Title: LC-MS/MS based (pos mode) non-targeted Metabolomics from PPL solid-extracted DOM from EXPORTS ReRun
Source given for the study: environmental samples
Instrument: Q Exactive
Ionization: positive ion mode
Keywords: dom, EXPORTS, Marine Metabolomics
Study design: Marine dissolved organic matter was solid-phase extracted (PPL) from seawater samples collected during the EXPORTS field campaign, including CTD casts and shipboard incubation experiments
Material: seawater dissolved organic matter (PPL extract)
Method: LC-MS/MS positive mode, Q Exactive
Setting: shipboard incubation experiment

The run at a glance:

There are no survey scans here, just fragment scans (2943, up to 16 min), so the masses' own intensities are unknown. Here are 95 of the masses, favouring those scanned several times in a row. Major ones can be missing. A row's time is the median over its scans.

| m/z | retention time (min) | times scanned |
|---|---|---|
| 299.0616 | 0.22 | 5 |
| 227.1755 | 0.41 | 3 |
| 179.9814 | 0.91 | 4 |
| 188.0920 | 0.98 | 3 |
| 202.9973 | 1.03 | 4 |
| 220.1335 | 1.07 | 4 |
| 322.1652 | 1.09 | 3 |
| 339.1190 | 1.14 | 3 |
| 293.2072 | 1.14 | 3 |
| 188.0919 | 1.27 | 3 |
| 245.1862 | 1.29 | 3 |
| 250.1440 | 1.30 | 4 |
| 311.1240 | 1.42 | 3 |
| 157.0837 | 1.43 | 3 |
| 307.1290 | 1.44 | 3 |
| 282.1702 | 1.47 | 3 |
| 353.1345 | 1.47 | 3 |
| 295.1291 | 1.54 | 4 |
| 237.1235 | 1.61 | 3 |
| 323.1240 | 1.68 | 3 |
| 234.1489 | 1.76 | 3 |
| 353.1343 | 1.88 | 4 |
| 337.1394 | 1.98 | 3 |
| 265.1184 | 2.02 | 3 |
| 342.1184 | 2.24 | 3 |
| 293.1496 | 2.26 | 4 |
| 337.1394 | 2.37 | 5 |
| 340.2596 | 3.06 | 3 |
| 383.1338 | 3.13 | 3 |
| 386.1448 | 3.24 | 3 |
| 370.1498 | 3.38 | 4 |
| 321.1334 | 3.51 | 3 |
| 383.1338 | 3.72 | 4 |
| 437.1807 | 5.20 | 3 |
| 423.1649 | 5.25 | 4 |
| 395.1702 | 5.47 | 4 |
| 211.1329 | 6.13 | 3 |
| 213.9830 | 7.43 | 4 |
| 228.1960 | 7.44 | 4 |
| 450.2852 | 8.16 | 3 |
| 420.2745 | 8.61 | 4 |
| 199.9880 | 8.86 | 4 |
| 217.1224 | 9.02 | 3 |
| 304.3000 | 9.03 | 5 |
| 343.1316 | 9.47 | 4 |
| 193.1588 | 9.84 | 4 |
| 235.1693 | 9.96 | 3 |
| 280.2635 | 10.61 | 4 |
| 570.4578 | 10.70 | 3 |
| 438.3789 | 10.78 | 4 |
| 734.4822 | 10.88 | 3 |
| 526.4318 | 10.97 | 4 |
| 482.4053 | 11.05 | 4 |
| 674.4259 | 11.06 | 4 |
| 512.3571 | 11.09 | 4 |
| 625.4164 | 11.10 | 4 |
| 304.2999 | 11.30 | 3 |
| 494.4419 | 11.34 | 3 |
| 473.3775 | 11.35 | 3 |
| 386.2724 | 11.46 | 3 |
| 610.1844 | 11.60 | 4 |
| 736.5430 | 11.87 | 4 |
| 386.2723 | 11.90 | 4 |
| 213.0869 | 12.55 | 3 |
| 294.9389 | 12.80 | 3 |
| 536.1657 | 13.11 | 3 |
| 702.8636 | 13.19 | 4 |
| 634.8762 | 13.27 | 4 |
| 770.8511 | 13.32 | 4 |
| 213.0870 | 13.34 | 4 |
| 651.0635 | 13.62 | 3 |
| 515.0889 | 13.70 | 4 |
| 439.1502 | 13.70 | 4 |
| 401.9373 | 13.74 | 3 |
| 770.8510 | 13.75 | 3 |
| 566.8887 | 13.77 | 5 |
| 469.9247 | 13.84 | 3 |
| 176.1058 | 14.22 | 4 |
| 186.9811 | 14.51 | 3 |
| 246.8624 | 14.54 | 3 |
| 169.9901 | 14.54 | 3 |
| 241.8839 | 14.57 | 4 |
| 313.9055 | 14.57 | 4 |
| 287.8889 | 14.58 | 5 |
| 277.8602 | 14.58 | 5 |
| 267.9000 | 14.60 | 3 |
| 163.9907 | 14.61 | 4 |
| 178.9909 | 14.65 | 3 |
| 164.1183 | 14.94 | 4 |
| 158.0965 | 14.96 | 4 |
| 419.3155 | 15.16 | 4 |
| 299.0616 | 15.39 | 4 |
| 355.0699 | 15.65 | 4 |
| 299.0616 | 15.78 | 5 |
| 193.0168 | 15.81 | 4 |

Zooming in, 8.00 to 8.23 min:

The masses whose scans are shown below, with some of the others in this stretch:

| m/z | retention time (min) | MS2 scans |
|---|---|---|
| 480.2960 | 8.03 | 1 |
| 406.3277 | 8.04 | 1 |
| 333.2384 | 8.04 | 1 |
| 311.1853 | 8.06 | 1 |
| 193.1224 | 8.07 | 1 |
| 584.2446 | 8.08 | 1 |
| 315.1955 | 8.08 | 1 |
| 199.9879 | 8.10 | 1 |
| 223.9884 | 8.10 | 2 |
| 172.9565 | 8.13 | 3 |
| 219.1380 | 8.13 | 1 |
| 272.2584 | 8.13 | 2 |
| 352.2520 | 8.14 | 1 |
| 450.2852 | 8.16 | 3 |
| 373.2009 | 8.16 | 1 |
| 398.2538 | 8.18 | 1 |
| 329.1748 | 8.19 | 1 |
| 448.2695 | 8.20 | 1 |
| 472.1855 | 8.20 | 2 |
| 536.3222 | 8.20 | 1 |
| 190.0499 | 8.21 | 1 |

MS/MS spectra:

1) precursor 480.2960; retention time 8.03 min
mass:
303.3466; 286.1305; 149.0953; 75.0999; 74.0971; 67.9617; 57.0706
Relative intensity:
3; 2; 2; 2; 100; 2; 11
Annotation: Best ion formula, uncertain: C26H42NO7+. This scan alone may not settle the call.
Fragment ions:
- 74.0971 C4H12N+
- 57.0706 C4H9+

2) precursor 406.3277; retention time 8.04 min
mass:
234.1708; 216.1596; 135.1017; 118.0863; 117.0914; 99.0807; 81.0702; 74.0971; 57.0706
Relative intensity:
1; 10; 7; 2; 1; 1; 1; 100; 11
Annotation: Formula candidates: C20H44N3O5+, score 0.79. Under C20H44N3O5+: assigned product ions: 216.1596 C11H22NO3+, 135.1017 C6H15O3+, 74.0971 C4H12N+, 57.0706 C4H9+.

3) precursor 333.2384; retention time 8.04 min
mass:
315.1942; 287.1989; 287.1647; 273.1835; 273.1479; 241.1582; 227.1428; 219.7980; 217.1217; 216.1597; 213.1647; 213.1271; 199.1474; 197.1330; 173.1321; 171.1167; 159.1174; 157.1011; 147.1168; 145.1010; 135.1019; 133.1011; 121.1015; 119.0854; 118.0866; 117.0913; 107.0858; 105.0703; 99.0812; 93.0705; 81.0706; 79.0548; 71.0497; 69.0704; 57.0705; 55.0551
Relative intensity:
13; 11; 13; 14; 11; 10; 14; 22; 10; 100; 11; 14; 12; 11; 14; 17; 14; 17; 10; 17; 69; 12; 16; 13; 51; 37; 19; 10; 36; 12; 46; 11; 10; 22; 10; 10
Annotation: Ion C16H33N2O5+, likely [M+H]+ of C16H32N2O5; structure open.
Fragment ions:
- 216.1597 C11H22NO3+
- 173.1321 C13H17+
- 171.1167 C13H15+
- 159.1174 C12H15+
- 157.1011 C12H13+
- 147.1168 C11H15+
- 145.1010 C11H13+
- 135.1019 C6H15O3+
- 133.1011 C10H13+
- 121.1015 C9H13+
- 119.0854 C9H11+
- 118.0866 C5H12NO2+
- 117.0913 C6H13O2+
- 107.0858 C8H11+
- 105.0703 C8H9+
- 99.0812 C6H11O+
- 93.0705 C7H9+
- 81.0706 C6H9+
- 79.0548 C6H7+
- 71.0497 C4H7O+
- 69.0704 C5H9+
- 57.0705 C4H9+
- 55.0551 C4H7+

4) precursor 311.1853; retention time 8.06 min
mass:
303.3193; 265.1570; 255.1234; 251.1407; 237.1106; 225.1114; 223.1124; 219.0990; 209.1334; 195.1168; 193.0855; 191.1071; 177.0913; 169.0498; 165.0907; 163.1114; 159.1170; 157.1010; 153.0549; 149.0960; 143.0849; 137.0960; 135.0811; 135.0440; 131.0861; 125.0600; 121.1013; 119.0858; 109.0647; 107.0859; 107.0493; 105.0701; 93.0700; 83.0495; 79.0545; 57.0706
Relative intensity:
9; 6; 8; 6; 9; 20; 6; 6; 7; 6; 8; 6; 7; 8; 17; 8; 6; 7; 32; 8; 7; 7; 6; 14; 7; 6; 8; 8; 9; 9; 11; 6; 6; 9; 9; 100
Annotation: Ion C17H27O5+, likely [M+H]+ of C17H26O5; structure open.
Fragment ions:
- 255.1234 C13H19O5+ (C4H8 lost)
- 223.1124 C16H15O+
- 209.1334 C16H17+
- 195.1168 C15H15+
- 191.1071 C12H15O2+
- 177.0913 C11H13O2+
- 169.0498 C8H9O4+
- 165.0907 C10H13O2+
- 163.1114 C11H15O+
- 159.1170 C12H15+
- 157.1010 C12H13+
- 153.0549 C8H9O3+
- 149.0960 C10H13O+
- 137.0960 C9H13O+
- 135.0811 C9H11O+
- 135.0440 C8H7O2+
- 131.0861 C10H11+
- 125.0600 C7H9O2+
- 121.1013 C9H13+
- 119.0858 C9H11+
- 109.0647 C7H9O+
- 107.0859 C8H11+
- 107.0493 C7H7O+
- 105.0701 C8H9+
- 93.0700 C7H9+
- 83.0495 C5H7O+
- 79.0545 C6H7+
- 57.0706 C4H9+

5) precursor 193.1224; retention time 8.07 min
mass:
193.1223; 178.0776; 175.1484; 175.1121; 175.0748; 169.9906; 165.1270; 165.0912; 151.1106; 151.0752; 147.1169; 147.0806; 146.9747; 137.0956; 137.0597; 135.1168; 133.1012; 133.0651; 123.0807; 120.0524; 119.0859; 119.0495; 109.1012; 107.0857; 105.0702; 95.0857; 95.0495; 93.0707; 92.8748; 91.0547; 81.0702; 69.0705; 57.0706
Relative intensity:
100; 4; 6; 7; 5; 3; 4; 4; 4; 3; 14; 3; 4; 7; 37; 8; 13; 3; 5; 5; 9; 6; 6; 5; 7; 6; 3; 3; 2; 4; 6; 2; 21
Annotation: Ion C12H17O2+, likely [M+H]+ of C12H16O2; structure open.
Fragment ions:
- 193.1223 C12H17O2+ precursor
- 175.1121 C12H15O+ (H2O lost)
- 165.1270 C11H17O+ (CO lost)
- 165.0912 C10H13O2+ (C2H4 lost)
- 151.0752 C9H11O2+ (C3H6 lost)
- 147.1169 C11H15+ (CH2O2 lost)
- 147.0806 C10H11O+ (C2H6O lost)
- 137.0956 C9H13O+ (C3H4O lost)
- 137.0597 C8H9O2+ (C4H8 lost)
- 135.1168 C10H15+ (C2H2O2 lost)
- 133.1012 C10H13+ (C2H4O2 lost)
- 133.0651 C9H9O+ (C3H8O lost)
- 123.0807 C8H11O+ (C4H6O lost)
- 119.0859 C9H11+ (C3H6O2 lost)
- 119.0495 C8H7O+ (C4H10O lost)
- 109.1012 C8H13+ (C4H4O2 lost)
- 107.0857 C8H11+ (C4H6O2 lost)
- 105.0702 C8H9+ (C4H8O2 lost)
- 95.0857 C7H11+ (C5H6O2 lost)
- 95.0495 C6H7O+ (C6H10O lost)
- 93.0707 C7H9+
- 91.0547 C7H7+
- 81.0702 C6H9+
- 69.0705 C5H9+
- 57.0706 C4H9+

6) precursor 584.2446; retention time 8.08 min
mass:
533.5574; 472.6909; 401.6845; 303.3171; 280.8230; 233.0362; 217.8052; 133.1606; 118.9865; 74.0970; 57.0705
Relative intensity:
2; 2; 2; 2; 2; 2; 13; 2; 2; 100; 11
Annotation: Low-mass fragments fit 74.0970 C4H12N+, 57.0705 C4H9+. Formula candidates: C38H34NO5+, score 0.13.

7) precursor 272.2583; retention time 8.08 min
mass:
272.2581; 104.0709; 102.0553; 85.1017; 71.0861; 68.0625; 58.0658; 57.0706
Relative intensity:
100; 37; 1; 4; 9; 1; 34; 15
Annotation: [M+H]+ of C16H33NO2; probably 2-(Dodecyldimethylammonio)acetate, CCCCCCCCCCCC[N+](C)(C)CC(=O)[O-] or a near isomer. Class: Carboxylic acids and derivatives.
Fragment ions:
- 272.2581 C16H34NO2+ precursor
- 104.0709 C4H10NO2+
- 85.1017 C6H13+
- 71.0861 C5H11+
- 58.0658 C3H8N+
- 57.0706 C4H9+

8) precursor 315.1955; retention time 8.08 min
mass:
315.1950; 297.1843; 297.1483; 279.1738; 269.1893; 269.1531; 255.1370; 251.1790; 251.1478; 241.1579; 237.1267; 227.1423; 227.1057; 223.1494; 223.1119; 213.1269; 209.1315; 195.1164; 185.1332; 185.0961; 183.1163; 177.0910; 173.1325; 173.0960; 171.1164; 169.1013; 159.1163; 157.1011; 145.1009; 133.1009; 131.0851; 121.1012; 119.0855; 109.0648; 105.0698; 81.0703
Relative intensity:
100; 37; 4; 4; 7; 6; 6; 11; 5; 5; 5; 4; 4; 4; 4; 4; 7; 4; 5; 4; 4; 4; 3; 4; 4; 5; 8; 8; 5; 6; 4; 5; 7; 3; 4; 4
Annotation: Composition C20H27O3+; not identified further. This scan alone may not settle the call.

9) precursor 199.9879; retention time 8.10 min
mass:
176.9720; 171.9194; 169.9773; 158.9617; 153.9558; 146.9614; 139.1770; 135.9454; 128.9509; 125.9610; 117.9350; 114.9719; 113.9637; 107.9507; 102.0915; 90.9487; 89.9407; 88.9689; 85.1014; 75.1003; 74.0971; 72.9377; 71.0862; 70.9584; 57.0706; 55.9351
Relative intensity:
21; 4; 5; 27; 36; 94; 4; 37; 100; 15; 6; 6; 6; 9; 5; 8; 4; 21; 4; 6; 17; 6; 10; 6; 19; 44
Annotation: Reads as inorganic or metal-containing ion.

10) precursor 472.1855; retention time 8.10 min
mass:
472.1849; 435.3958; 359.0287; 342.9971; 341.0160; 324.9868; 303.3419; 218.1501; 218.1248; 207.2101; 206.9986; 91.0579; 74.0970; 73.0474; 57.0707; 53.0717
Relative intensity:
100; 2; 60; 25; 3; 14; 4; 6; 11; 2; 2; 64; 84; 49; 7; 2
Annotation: Reads as metal adduct ion.

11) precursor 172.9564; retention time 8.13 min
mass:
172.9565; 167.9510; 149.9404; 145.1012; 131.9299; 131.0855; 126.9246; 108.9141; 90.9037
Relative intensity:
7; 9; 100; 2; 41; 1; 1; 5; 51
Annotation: Reads as inorganic or metal-containing ion.

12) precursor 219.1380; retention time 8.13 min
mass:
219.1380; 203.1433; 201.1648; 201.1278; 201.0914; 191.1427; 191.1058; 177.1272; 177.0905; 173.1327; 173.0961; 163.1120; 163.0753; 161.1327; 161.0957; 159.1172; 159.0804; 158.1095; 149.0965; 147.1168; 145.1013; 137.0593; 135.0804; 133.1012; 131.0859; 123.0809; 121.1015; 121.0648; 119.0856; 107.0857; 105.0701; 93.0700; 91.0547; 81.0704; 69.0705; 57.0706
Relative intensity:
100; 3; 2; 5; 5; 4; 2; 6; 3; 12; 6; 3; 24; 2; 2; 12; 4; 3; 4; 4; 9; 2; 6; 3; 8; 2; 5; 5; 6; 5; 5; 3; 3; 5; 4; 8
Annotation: Composition C14H19O2+; not identified further.
Fragment ions:
- 219.1380 C14H19O2+ precursor
- 201.1278 C14H17O+ (H2O lost)
- 191.1427 C13H19O+ (CO lost)
- 177.1272 C12H17O+ (C2H2O lost)
- 173.1327 C13H17+ (CH2O2 lost)
- 173.0961 C12H13O+ (C2H6O lost)
- 163.1120 C11H15O+ (C3H4O lost)
- 163.0753 C10H11O2+ (C4H8 lost)
- 161.1327 C12H17+ (C2H2O2 lost)
- 161.0957 C11H13O+ (C3H6O lost)
- 159.1172 C12H15+ (C2H4O2 lost)
- 159.0804 C11H11O+ (C3H8O lost)
- 158.1095 C12H14+•
- 149.0965 C10H13O+ (C4H6O lost)
- 147.1168 C11H15+ (C3H4O2 lost)
- 145.1013 C11H13+ (C3H6O2 lost)
- 137.0593 C8H9O2+ (C6H10 lost)
- 135.0804 C9H11O+ (C5H8O lost)
- 133.1012 C10H13+ (C4H6O2 lost)
- 131.0859 C10H11+ (C4H8O2 lost)
- 123.0809 C8H11O+ (C6H8O lost)
- 121.1015 C9H13+ (C5H6O2 lost)
- 121.0648 C8H9O+ (C6H10O lost)
- 119.0856 C9H11+
- 107.0857 C8H11+
- 105.0701 C8H9+
- 93.0700 C7H9+
- 91.0547 C7H7+
- 81.0704 C6H9+
- 69.0705 C5H9+
- 57.0706 C4H9+

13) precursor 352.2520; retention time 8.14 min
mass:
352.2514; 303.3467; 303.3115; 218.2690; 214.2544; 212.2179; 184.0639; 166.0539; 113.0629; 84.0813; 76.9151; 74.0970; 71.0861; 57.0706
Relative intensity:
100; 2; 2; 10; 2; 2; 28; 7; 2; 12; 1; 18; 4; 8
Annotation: Composition C17H38NO4S+; not identified further.
Fragment ions:
- 352.2514 C17H38NO4S+ precursor
- 214.2544 C14H32N+
- 184.0639 C5H14NO4S+
- 166.0539 C5H12NO3S+
- 84.0813 C5H10N+
- 74.0970 C4H12N+
- 71.0861 C5H11+
- 57.0706 C4H9+

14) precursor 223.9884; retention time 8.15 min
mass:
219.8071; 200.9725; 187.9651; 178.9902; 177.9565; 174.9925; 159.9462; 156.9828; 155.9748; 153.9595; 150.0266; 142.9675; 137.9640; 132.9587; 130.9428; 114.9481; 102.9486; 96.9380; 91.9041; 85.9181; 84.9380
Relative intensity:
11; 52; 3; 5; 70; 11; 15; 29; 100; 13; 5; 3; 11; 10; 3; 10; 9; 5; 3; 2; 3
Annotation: Reads as inorganic or metal-containing ion.

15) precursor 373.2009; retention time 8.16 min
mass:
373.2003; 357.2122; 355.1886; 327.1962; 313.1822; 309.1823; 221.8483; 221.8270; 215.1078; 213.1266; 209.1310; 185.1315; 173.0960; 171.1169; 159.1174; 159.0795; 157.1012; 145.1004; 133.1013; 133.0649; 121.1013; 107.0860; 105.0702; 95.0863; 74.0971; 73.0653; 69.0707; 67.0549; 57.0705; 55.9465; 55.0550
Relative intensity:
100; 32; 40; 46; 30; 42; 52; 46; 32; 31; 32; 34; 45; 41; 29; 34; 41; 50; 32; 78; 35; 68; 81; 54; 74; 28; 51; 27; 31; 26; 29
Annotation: Composition C22H29O5+; not identified further.
Fragment ions:
- 373.2003 C22H29O5+ precursor
- 327.1962 C21H27O3+ (CH2O2 lost)
- 215.1078 C14H15O2+
- 173.0960 C12H13O+
- 171.1169 C13H15+
- 159.1174 C12H15+
- 157.1012 C12H13+
- 133.1013 C10H13+
- 133.0649 C9H9O+
- 121.1013 C9H13+
- 107.0860 C8H11+
- 105.0702 C8H9+
- 95.0863 C7H11+
- 73.0653 C4H9O+
- 69.0707 C5H9+
- 67.0549 C5H7+
- 57.0705 C4H9+
- 55.0550 C4H7+

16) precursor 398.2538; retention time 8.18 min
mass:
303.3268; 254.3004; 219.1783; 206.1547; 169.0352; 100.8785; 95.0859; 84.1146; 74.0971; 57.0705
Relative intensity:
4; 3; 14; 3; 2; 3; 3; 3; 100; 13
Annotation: Best ion formula, uncertain: C21H36NO6+. This scan alone may not settle the call.
Fragment ions:
- 74.0971 C4H12N+
- 57.0705 C4H9+

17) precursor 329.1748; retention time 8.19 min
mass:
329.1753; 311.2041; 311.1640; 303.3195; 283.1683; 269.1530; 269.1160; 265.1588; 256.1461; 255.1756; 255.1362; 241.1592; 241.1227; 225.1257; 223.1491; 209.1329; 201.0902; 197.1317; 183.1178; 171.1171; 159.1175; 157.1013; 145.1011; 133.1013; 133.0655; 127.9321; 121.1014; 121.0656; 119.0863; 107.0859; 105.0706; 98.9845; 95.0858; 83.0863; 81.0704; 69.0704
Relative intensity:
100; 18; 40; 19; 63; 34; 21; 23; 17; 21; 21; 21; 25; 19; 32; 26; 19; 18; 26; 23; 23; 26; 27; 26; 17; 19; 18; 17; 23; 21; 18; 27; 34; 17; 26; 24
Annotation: Composition C20H25O4+; not identified further.
Fragment ions:
- 329.1753 C20H25O4+ precursor
- 265.1588 C19H21O+ (CH2O2 + H2O lost)
- 256.1461 C17H20O2+•
- 255.1756 C18H23O+ (C2H2O3 lost)
- 241.1592 C17H21O+ (C3H4O3 lost)
- 241.1227 C16H17O2+ (C4H8O2 lost)
- 223.1491 C17H19+
- 209.1329 C16H17+
- 183.1178 C14H15+
- 171.1171 C13H15+
- 159.1175 C12H15+
- 157.1013 C12H13+
- 145.1011 C11H13+
- 133.1013 C10H13+
- 133.0655 C9H9O+
- 121.1014 C9H13+
- 121.0656 C8H9O+
- 119.0863 C9H11+
- 107.0859 C8H11+
- 105.0706 C8H9+
- 95.0858 C7H11+
- 83.0863 C6H11+
- 81.0704 C6H9+
- 69.0704 C5H9+

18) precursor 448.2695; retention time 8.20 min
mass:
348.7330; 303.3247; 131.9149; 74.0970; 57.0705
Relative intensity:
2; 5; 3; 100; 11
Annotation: Formula candidates: C25H38NO6+, score 0.71. Under C25H38NO6+: peaks explained: 74.0970 C4H12N+, 57.0705 C4H9+.

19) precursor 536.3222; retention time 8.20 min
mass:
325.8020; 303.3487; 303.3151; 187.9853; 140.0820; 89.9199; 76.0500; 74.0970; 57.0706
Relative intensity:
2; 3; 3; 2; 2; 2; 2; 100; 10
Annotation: Low-mass fragments fit 74.0970 C4H12N+. Formula candidates: C29H46NO8+, score 0.43.

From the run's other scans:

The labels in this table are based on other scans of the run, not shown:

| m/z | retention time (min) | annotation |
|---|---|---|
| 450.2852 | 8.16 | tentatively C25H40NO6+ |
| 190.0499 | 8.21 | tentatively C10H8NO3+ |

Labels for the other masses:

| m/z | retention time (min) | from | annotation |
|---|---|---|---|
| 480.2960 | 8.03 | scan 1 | tentatively C26H42NO7+ |
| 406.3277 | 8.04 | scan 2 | no label |
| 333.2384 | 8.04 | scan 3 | probably C16H32N2O5 [M+H]+ |
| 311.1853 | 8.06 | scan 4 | probably C17H26O5 [M+H]+ |
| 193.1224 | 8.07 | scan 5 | probably C12H16O2 [M+H]+ |
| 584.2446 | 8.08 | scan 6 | no label |
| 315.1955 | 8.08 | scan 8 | probably C20H27O3+ |
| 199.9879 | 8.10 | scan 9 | probably an inorganic or metal-containing ion |
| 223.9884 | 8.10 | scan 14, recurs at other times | probably an inorganic or metal-containing ion (perhaps background, or a peak's tail) |
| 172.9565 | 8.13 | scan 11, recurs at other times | probably an inorganic or metal-containing ion (perhaps background, or a peak's tail) |
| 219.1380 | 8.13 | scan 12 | C14H19O2+ |
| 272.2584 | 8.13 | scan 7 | likely 2-(Dodecyldimethylammonio)acetate or an isomer, C16H33NO2 [M+H]+, usually a lab contaminant |
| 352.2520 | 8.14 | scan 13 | C17H38NO4S+ |
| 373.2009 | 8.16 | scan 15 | C22H29O5+ |
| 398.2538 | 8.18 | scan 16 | tentatively C21H36NO6+ |
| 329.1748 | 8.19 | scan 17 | C20H25O4+ |
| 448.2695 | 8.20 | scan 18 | no label |
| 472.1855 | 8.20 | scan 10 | probably a metal adduct ion |
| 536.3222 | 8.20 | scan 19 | no label |